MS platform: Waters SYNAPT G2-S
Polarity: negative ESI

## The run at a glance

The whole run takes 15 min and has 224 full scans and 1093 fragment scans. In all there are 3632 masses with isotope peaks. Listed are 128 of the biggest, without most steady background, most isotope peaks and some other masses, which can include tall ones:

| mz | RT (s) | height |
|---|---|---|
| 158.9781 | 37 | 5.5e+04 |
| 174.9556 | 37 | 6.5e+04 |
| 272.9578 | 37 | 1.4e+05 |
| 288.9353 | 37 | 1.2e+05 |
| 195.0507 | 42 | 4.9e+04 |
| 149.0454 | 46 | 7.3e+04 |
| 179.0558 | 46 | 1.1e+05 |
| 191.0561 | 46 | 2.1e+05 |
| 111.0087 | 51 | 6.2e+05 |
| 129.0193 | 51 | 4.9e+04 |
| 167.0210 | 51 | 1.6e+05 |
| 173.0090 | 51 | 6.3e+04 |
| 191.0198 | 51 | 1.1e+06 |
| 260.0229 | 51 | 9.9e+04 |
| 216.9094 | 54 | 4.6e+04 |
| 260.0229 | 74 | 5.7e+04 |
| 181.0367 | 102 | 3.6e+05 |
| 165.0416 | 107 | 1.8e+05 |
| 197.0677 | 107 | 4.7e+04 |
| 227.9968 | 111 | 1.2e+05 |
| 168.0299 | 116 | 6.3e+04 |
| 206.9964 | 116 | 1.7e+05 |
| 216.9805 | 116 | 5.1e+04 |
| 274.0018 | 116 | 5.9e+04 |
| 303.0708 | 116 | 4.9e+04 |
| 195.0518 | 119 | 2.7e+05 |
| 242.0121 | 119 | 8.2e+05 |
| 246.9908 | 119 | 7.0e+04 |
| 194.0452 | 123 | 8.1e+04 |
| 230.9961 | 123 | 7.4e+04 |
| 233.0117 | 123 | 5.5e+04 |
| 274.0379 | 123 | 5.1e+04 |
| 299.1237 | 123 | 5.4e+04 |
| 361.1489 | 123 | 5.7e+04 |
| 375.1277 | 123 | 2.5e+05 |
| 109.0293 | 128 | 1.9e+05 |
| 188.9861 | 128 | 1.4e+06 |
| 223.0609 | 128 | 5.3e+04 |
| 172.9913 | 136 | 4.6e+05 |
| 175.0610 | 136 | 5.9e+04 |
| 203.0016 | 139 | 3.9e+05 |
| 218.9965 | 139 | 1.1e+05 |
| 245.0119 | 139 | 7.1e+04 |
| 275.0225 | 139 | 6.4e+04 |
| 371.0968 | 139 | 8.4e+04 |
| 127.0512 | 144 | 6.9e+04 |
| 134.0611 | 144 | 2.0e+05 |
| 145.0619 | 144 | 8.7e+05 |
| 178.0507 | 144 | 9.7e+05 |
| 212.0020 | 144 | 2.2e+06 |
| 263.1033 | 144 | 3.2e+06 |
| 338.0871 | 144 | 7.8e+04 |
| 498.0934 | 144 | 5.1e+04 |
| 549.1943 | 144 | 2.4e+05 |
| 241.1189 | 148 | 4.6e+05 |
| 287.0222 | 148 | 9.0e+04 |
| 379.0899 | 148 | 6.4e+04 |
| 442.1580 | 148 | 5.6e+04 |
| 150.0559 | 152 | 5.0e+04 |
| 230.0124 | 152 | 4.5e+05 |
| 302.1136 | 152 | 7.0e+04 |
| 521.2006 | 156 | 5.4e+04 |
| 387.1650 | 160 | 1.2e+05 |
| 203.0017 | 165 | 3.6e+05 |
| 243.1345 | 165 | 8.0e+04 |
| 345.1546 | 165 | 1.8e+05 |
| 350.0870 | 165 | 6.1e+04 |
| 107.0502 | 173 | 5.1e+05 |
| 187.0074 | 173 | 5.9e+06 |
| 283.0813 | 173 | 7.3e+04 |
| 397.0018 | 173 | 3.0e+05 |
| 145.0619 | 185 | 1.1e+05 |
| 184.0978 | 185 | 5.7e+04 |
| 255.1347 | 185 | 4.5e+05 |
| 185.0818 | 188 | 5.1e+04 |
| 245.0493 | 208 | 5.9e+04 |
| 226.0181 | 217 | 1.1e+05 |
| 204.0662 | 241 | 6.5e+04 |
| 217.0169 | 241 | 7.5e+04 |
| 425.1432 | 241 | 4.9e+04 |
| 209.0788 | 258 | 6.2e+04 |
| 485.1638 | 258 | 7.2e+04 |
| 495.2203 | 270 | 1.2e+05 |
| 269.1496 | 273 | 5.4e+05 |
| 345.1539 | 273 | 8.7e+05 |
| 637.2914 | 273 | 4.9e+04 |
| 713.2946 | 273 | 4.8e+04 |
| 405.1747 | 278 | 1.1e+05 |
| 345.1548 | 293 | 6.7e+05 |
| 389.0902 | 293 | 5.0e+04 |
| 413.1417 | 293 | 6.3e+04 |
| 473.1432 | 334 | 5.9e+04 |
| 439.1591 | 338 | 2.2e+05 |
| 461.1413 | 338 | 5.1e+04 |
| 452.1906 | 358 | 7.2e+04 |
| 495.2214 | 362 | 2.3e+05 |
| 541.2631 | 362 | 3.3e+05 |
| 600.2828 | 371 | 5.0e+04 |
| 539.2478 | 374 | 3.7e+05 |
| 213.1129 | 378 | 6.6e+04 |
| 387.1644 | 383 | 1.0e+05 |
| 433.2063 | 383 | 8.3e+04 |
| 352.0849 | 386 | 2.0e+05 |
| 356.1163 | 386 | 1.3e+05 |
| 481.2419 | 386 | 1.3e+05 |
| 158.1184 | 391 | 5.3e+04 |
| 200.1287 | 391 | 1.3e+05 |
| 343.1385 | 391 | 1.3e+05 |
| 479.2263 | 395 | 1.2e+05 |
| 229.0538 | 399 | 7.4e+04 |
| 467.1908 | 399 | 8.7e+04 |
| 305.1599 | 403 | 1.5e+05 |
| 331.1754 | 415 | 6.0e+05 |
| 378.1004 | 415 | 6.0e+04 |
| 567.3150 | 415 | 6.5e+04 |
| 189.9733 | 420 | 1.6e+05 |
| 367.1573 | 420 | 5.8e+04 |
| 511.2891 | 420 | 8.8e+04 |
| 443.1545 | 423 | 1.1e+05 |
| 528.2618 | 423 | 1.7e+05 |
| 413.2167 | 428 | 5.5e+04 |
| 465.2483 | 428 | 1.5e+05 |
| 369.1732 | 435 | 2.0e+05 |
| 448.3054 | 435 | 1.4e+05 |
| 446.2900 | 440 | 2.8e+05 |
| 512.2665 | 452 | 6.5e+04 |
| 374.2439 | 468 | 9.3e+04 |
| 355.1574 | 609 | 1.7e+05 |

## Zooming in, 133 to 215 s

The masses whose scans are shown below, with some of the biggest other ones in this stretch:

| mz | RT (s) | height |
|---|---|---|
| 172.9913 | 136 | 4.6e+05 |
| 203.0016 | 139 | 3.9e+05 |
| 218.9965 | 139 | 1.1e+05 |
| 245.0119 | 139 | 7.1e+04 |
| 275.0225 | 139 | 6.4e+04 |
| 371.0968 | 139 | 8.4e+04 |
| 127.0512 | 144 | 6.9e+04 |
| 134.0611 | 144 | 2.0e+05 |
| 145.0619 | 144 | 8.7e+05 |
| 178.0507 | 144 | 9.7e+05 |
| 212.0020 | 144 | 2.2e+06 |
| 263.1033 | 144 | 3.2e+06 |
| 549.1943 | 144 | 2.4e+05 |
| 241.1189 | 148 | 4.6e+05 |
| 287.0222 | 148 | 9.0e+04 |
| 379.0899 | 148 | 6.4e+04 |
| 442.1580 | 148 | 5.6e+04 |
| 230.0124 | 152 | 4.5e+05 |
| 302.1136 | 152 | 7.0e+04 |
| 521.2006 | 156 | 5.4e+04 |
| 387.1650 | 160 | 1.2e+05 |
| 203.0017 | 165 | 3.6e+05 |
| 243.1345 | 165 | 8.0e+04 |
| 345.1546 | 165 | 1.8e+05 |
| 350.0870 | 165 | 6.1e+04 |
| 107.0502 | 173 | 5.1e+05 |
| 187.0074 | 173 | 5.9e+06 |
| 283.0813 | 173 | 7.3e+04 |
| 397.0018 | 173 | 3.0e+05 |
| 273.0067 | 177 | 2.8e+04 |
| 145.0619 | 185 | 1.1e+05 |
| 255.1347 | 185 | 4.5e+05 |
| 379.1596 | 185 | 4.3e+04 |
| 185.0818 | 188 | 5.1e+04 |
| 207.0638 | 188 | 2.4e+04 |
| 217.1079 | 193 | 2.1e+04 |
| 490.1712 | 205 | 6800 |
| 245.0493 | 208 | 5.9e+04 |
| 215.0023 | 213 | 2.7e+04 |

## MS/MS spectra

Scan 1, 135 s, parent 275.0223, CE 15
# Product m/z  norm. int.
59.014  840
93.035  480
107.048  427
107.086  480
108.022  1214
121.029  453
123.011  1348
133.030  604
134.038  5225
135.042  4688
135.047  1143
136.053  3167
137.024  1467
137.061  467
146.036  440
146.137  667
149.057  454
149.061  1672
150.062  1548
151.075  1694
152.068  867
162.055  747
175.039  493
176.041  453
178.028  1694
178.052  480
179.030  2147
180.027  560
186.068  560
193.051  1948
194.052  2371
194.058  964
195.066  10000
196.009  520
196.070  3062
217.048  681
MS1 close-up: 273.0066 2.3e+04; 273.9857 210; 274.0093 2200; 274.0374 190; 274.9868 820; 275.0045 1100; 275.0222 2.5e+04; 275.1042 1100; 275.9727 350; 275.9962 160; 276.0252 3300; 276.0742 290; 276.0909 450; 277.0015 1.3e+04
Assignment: Tentatively Dihydro-ferulic acid sulfate, COc1cc(CCC(=O)O)ccc1OS(=O)(=O)O or a related isomer (C10H12O7S, [M-H]-). Class: Phenylpropanoic acids.
Possible structures for C10H12O7S [M-H]- (probability):
  22% Dihydro-ferulic acid sulfate, COc1cc(CCC(=O)O)ccc1OS(=O)(=O)O
  9% COc1ccc(CCC(=O)O)cc1OS(=O)(=O)O
  69% not listed
Peak formulas, by exact mass:
  59.014 C2H3O2-
  93.035 C6H5O-
  107.086 C8H11-
  121.029 C7H5O2-
  123.011 C3H7O3S-
  133.030 C8H5O2-
  137.024 C7H5O3-
  137.061 C8H9O2-
  149.061 C9H9O2-
  175.039 C10H7O3-
  193.051 C10H9O4-
  195.066 C10H11O4-

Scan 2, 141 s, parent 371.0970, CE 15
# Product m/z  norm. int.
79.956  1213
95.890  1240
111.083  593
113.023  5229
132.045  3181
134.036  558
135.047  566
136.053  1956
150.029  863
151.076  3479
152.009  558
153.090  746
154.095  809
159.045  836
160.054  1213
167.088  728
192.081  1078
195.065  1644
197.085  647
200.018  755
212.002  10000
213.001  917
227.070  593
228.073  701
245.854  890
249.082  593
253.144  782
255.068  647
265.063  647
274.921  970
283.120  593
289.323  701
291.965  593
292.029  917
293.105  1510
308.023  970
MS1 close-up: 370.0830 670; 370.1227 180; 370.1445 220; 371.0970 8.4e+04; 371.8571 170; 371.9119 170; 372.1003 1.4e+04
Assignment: Tentative composition C16H19O10-.

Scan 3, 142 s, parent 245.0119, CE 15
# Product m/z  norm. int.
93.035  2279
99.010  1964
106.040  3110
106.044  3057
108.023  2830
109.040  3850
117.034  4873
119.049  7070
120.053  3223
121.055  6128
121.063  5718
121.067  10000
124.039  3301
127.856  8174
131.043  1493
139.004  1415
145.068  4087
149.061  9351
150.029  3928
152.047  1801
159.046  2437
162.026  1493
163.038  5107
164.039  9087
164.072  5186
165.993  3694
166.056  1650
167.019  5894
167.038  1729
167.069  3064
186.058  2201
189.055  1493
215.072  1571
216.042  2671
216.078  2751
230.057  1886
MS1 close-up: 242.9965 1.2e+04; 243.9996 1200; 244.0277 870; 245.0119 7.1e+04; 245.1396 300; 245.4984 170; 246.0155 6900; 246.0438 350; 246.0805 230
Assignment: Tentative composition C9H9O6S-. A better scan would help confirm this. Some main peaks are unassigned, so the spectrum may be mixed.

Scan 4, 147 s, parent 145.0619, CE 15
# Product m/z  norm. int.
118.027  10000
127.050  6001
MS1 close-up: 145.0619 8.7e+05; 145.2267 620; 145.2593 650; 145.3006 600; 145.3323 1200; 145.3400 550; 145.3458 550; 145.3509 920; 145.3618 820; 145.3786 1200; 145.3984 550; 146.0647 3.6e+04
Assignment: Composition C5H9N2O3-; not identified further. A better scan would help confirm this. Some main peaks are unassigned, so the spectrum may be mixed.

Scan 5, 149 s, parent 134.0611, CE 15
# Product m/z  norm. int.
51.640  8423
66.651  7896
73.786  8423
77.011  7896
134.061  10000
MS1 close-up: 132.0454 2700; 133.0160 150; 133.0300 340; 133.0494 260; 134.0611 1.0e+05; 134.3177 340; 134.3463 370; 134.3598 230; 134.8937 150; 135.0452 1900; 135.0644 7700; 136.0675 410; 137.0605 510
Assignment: Composition C8H8NO-; not identified further. May be an in-source fragment. Some main peaks are unassigned, so the spectrum may be mixed.

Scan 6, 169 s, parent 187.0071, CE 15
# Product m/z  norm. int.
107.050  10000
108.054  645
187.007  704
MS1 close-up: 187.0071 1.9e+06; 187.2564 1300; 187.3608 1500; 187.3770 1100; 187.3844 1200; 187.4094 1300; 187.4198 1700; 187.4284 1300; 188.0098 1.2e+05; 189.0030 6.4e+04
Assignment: Composition C7H7O4S-; not identified further. Class: Organic sulfuric acids and derivatives.
Peak formulas, by exact mass:
  107.050 C7H7O-
  187.007 C7H7O4S- precursor

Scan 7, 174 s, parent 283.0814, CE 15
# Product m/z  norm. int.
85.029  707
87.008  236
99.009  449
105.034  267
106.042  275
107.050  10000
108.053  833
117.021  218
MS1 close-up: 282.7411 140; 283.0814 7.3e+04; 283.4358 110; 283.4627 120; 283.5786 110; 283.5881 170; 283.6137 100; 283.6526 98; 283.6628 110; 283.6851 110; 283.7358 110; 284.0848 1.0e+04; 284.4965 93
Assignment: [M-H]- of C13H16O7. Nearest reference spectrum P-cresol glucuronide, Cc1ccc(OC2OC(C(=O)O)C(O)C(O)C2O)cc1; the fit is partial, so an isomer is as likely. Belongs to Organic oxygen compounds / Organooxygen compounds.
Peak formulas, by exact mass:
  85.029 C4H5O2-
  87.008 C3H3O3-
  99.009 C4H3O3-
  105.034 C7H5O-
  107.050 C7H7O-

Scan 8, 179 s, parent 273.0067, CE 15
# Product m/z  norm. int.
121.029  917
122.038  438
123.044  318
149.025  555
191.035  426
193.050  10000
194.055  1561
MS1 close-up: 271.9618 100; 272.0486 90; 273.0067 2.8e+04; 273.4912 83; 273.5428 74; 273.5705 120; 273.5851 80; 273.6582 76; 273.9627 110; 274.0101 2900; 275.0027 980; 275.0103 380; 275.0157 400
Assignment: C10H9O7S-; most likely C10H10O7S as [M-H]-. No structure assigned.
Peak formulas, by exact mass:
  121.029 C7H5O2-
  149.025 C8H5O3-
  191.035 C10H7O4-
  193.050 C10H9O4-

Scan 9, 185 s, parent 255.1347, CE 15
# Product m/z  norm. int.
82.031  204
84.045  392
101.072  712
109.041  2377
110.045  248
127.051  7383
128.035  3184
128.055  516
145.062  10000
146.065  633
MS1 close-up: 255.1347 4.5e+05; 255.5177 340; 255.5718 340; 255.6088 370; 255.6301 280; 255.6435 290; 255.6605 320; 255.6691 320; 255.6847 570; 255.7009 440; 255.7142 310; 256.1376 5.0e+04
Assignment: C12H19N2O4-; most likely C12H20N2O4 as [M-H]-. No structure assigned. Class: Carboxylic acids and derivatives.
Possible structures for C12H20N2O4 [M-H]- (probability):
  14% 5-amino-2-(hept-3-enoylamino)-5-oxopentanoic acid, CCCC=CCC(=O)NC(CCC(N)=O)C(=O)O (in silico)
  11% N(2)-[(2E)-3-methylhex-2-enoyl]-glutamine, CCCC(C)=CC(=O)NC(CCC(N)=O)C(=O)O
  75% not listed
Peak formulas, by exact mass:
  101.072 C4H9N2O-
  109.041 C5H5N2O-
  127.051 C5H7N2O2-
  128.035 C5H6NO3-
  145.062 C5H9N2O3-

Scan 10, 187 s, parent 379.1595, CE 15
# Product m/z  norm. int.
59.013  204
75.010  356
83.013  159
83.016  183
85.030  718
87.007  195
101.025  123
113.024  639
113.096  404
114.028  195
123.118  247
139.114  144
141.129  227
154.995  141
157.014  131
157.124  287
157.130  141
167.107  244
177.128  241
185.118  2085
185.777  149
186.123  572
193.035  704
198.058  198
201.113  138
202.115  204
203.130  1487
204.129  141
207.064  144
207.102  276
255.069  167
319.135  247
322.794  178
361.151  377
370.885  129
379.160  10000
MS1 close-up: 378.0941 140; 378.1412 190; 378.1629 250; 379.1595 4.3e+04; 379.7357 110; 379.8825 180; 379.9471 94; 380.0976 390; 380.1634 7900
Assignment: Composition C16H27O10-; not identified further.
Peak formulas, by exact mass:
  59.013 C2H3O2-
  75.010 C2H3O3-
  83.013 C4H3O2-
  85.030 C4H5O2-
  101.025 C4H5O3-
  113.024 C5H5O3-
  113.096 C7H13O-
  123.118 C9H15-
  139.114 C9H15O-
  141.129 C9H17O-
  157.014 C6H5O5-
  157.124 C9H17O2-
  167.107 C10H15O2-
  177.128 C12H17O-
  185.118 C10H17O3-
  193.035 C6H9O7-
  201.113 C10H17O4-
  203.130 C10H19O4-
  207.102 C12H15O3-
  361.151 C16H25O9-
  379.160 C16H27O10- precursor

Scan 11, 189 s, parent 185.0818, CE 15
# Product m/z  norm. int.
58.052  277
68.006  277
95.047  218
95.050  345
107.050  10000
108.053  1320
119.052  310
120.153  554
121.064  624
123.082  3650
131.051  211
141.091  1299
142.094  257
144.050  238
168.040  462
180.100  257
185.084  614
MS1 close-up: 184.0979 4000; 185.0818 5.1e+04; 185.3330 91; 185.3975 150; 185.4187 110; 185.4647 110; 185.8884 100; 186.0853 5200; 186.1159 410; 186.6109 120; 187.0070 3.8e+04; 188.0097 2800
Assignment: C9H13O4-; most likely C9H14O4 as [M-H]-. No structure assigned.
Possible structures for C9H14O4 [M-H]- (probability):
  6% 1,1-Cyclopentanediacetic acid, O=C(O)CC1(CC(=O)O)CCCC1
  4% 2-[3-(carboxymethyl)cyclopentyl]acetic acid, O=C(O)CC1CCC(CC(=O)O)C1
  90% not listed
Peak formulas, by exact mass:
  107.050 C7H7O-
  123.082 C8H11O-
  141.091 C8H13O2-
  185.084 C9H13O4- precursor

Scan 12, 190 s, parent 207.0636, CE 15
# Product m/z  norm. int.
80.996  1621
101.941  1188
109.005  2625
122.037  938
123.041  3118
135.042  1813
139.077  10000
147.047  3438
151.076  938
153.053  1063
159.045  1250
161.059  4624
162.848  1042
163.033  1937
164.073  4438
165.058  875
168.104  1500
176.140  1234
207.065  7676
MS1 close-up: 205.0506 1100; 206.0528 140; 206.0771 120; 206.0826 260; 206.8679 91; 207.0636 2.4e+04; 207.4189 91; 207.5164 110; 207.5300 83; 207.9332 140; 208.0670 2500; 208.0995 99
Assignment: Comes out with scan 11, and the two masses fit one molecule, C9H14O4, as [M-H]- there and [M+Na-2H]- here. The ion is then C9H12NaO4-.
Peak formulas, by exact mass:
  80.996 C2H2NaO2-
  135.042 C6H8NaO2-
  139.077 C8H11O2-
  153.053 C6H10NaO3-
  161.059 C8H10NaO2-
  207.065 C9H12NaO4- precursor

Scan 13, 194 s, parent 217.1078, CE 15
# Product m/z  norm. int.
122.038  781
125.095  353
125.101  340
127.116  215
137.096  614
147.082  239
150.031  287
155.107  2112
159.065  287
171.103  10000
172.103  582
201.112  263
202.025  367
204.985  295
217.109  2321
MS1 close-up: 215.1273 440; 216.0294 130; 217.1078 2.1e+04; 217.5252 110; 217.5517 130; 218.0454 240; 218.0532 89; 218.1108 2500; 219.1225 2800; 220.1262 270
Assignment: Composition C10H17O5-; not identified further.
Peak formulas, by exact mass:
  155.107 C9H15O2-
  171.103 C9H15O3-
  217.109 C10H17O5- precursor

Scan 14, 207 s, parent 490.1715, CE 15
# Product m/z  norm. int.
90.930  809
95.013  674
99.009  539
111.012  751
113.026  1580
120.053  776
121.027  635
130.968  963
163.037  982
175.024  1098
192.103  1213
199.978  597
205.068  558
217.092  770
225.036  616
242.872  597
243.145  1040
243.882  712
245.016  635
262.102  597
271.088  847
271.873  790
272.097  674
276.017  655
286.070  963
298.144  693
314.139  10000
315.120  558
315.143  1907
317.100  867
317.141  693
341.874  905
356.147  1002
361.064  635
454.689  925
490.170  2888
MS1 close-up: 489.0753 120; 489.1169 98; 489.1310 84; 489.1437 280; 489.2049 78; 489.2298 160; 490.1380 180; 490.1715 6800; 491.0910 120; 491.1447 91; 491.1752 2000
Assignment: Tentative composition C24H28NO10-.
Peak formulas, by exact mass:
  95.013 C5H3O2-
  99.009 C4H3O3-
  113.026 C5H5O3-
  175.024 C6H7O6-
  192.103 C11H14NO2-
  272.097 C8H18NO9-
  298.144 C18H20NO3-
  314.139 C18H20NO4-
  317.141 C18H21O5-
  490.170 C24H28NO10- precursor

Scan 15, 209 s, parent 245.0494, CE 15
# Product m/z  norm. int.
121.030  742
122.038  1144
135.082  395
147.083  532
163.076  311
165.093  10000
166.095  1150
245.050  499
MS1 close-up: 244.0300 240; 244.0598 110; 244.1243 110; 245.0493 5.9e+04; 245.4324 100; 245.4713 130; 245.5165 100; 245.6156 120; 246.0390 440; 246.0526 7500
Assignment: C10H13O5S-; most likely C10H14O5S as [M-H]-. No structure assigned. Class: Organic sulfuric acids and derivatives.
Possible structures for C10H14O5S [M-H]- (probability):
  14% CC(C)c1ccc(CO)cc1OS(=O)(=O)O (in silico)
  86% not listed
Peak formulas, by exact mass:
  121.030 C7H5O2-
  147.083 C10H11O-
  165.093 C10H13O2-
  245.050 C10H13O5S- precursor

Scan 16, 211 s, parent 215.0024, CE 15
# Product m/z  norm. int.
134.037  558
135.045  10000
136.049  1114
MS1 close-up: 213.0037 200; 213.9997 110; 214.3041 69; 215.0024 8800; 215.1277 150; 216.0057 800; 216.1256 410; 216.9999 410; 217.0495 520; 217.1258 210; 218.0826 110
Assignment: C8H7O5S-; most likely C8H8O5S as [M-H]-. No structure assigned.
Possible structures for C8H8O5S [M-H]- (probability):
  21% (5-ethenyl-2-hydroxyphenyl)oxidanesulfonic acid, C=Cc1ccc(O)c(OS(=O)(=O)O)c1
  5% (4-ethenyl-2-hydroxyphenyl) hydrogen sulfate, C=Cc1ccc(OS(=O)(=O)O)c(O)c1 (in silico)
  74% not listed
Peak formulas, by exact mass:
  135.045 C8H7O2-

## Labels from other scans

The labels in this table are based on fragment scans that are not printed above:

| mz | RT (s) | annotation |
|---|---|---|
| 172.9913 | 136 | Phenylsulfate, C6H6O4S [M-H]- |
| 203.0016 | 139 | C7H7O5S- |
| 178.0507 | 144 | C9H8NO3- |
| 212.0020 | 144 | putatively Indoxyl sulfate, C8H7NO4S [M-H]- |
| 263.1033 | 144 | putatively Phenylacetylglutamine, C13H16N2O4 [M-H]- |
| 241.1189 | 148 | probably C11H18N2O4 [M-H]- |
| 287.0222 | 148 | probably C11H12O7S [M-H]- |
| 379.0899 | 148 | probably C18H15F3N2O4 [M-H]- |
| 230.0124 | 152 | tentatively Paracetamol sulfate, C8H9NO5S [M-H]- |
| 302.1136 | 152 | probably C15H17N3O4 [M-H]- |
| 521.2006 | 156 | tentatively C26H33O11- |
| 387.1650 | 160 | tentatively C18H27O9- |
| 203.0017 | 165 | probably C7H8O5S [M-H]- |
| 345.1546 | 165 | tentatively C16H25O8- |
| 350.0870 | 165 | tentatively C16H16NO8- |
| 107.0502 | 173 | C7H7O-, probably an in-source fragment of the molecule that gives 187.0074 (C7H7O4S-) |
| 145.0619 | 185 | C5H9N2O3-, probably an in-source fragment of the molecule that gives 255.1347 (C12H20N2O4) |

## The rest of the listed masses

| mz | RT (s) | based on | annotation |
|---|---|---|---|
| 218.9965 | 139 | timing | probably [M+HCOO]- of the molecule that gives 172.9913 (Phenylsulfate) |
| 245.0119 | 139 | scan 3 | tentatively C9H9O6S- (the spectrum may be mixed) |
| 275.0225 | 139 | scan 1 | tentatively Dihydro-ferulic acid sulfate or an isomer, C10H12O7S [M-H]- |
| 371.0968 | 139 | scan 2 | tentatively C16H19O10- |
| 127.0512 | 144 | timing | probably an in-source fragment of the molecule that gives 145.0619 (C5H9N2O3-) |
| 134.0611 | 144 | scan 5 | probably C8H8NO- (the spectrum may be mixed) |
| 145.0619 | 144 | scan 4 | probably C5H9N2O3- (the spectrum may be mixed) |
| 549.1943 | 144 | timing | probably [2M+Na-2H]- of the molecule that gives 263.1033 (putatively Phenylacetylglutamine) |
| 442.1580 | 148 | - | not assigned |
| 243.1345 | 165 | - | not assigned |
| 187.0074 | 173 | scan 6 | C7H7O4S- |
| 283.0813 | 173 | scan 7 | tentatively P-cresol glucuronide or an isomer, C13H16O7 [M-H]- |
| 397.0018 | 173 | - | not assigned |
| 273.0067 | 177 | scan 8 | probably C10H10O7S [M-H]- |
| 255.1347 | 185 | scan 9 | probably C12H20N2O4 [M-H]- |
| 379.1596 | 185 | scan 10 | C16H27O10- |
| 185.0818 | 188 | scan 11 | probably C9H14O4 [M-H]- |
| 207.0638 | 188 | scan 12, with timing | probably [M+Na-2H]- of the molecule that gives 185.0818 (C9H14O4) |
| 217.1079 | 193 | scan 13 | C10H17O5- |
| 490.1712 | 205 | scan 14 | tentatively C24H28NO10- |
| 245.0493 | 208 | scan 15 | probably C10H14O5S [M-H]- |
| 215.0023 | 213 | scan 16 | probably C8H8O5S [M-H]- |

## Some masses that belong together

- At 136 s, 2 masses probably come from one molecule, Phenylsulfate (C6H6O4S): 172.9913 [M-H]- and 218.9965 [M+HCOO]-.
- At 144 s, 2 masses probably come from one molecule, putatively Phenylacetylglutamine (C13H16N2O4): 263.1033 [M-H]- and 549.1943 [2M+Na-2H]-.
- At 185 s, 2 masses probably come from one molecule, C12H20N2O4: 255.1347 [M-H]- and 145.0619 fragment.
- At 188 s, 2 masses probably come from one molecule, C9H14O4: 185.0818 [M-H]- and 207.0638 [M+Na-2H]-.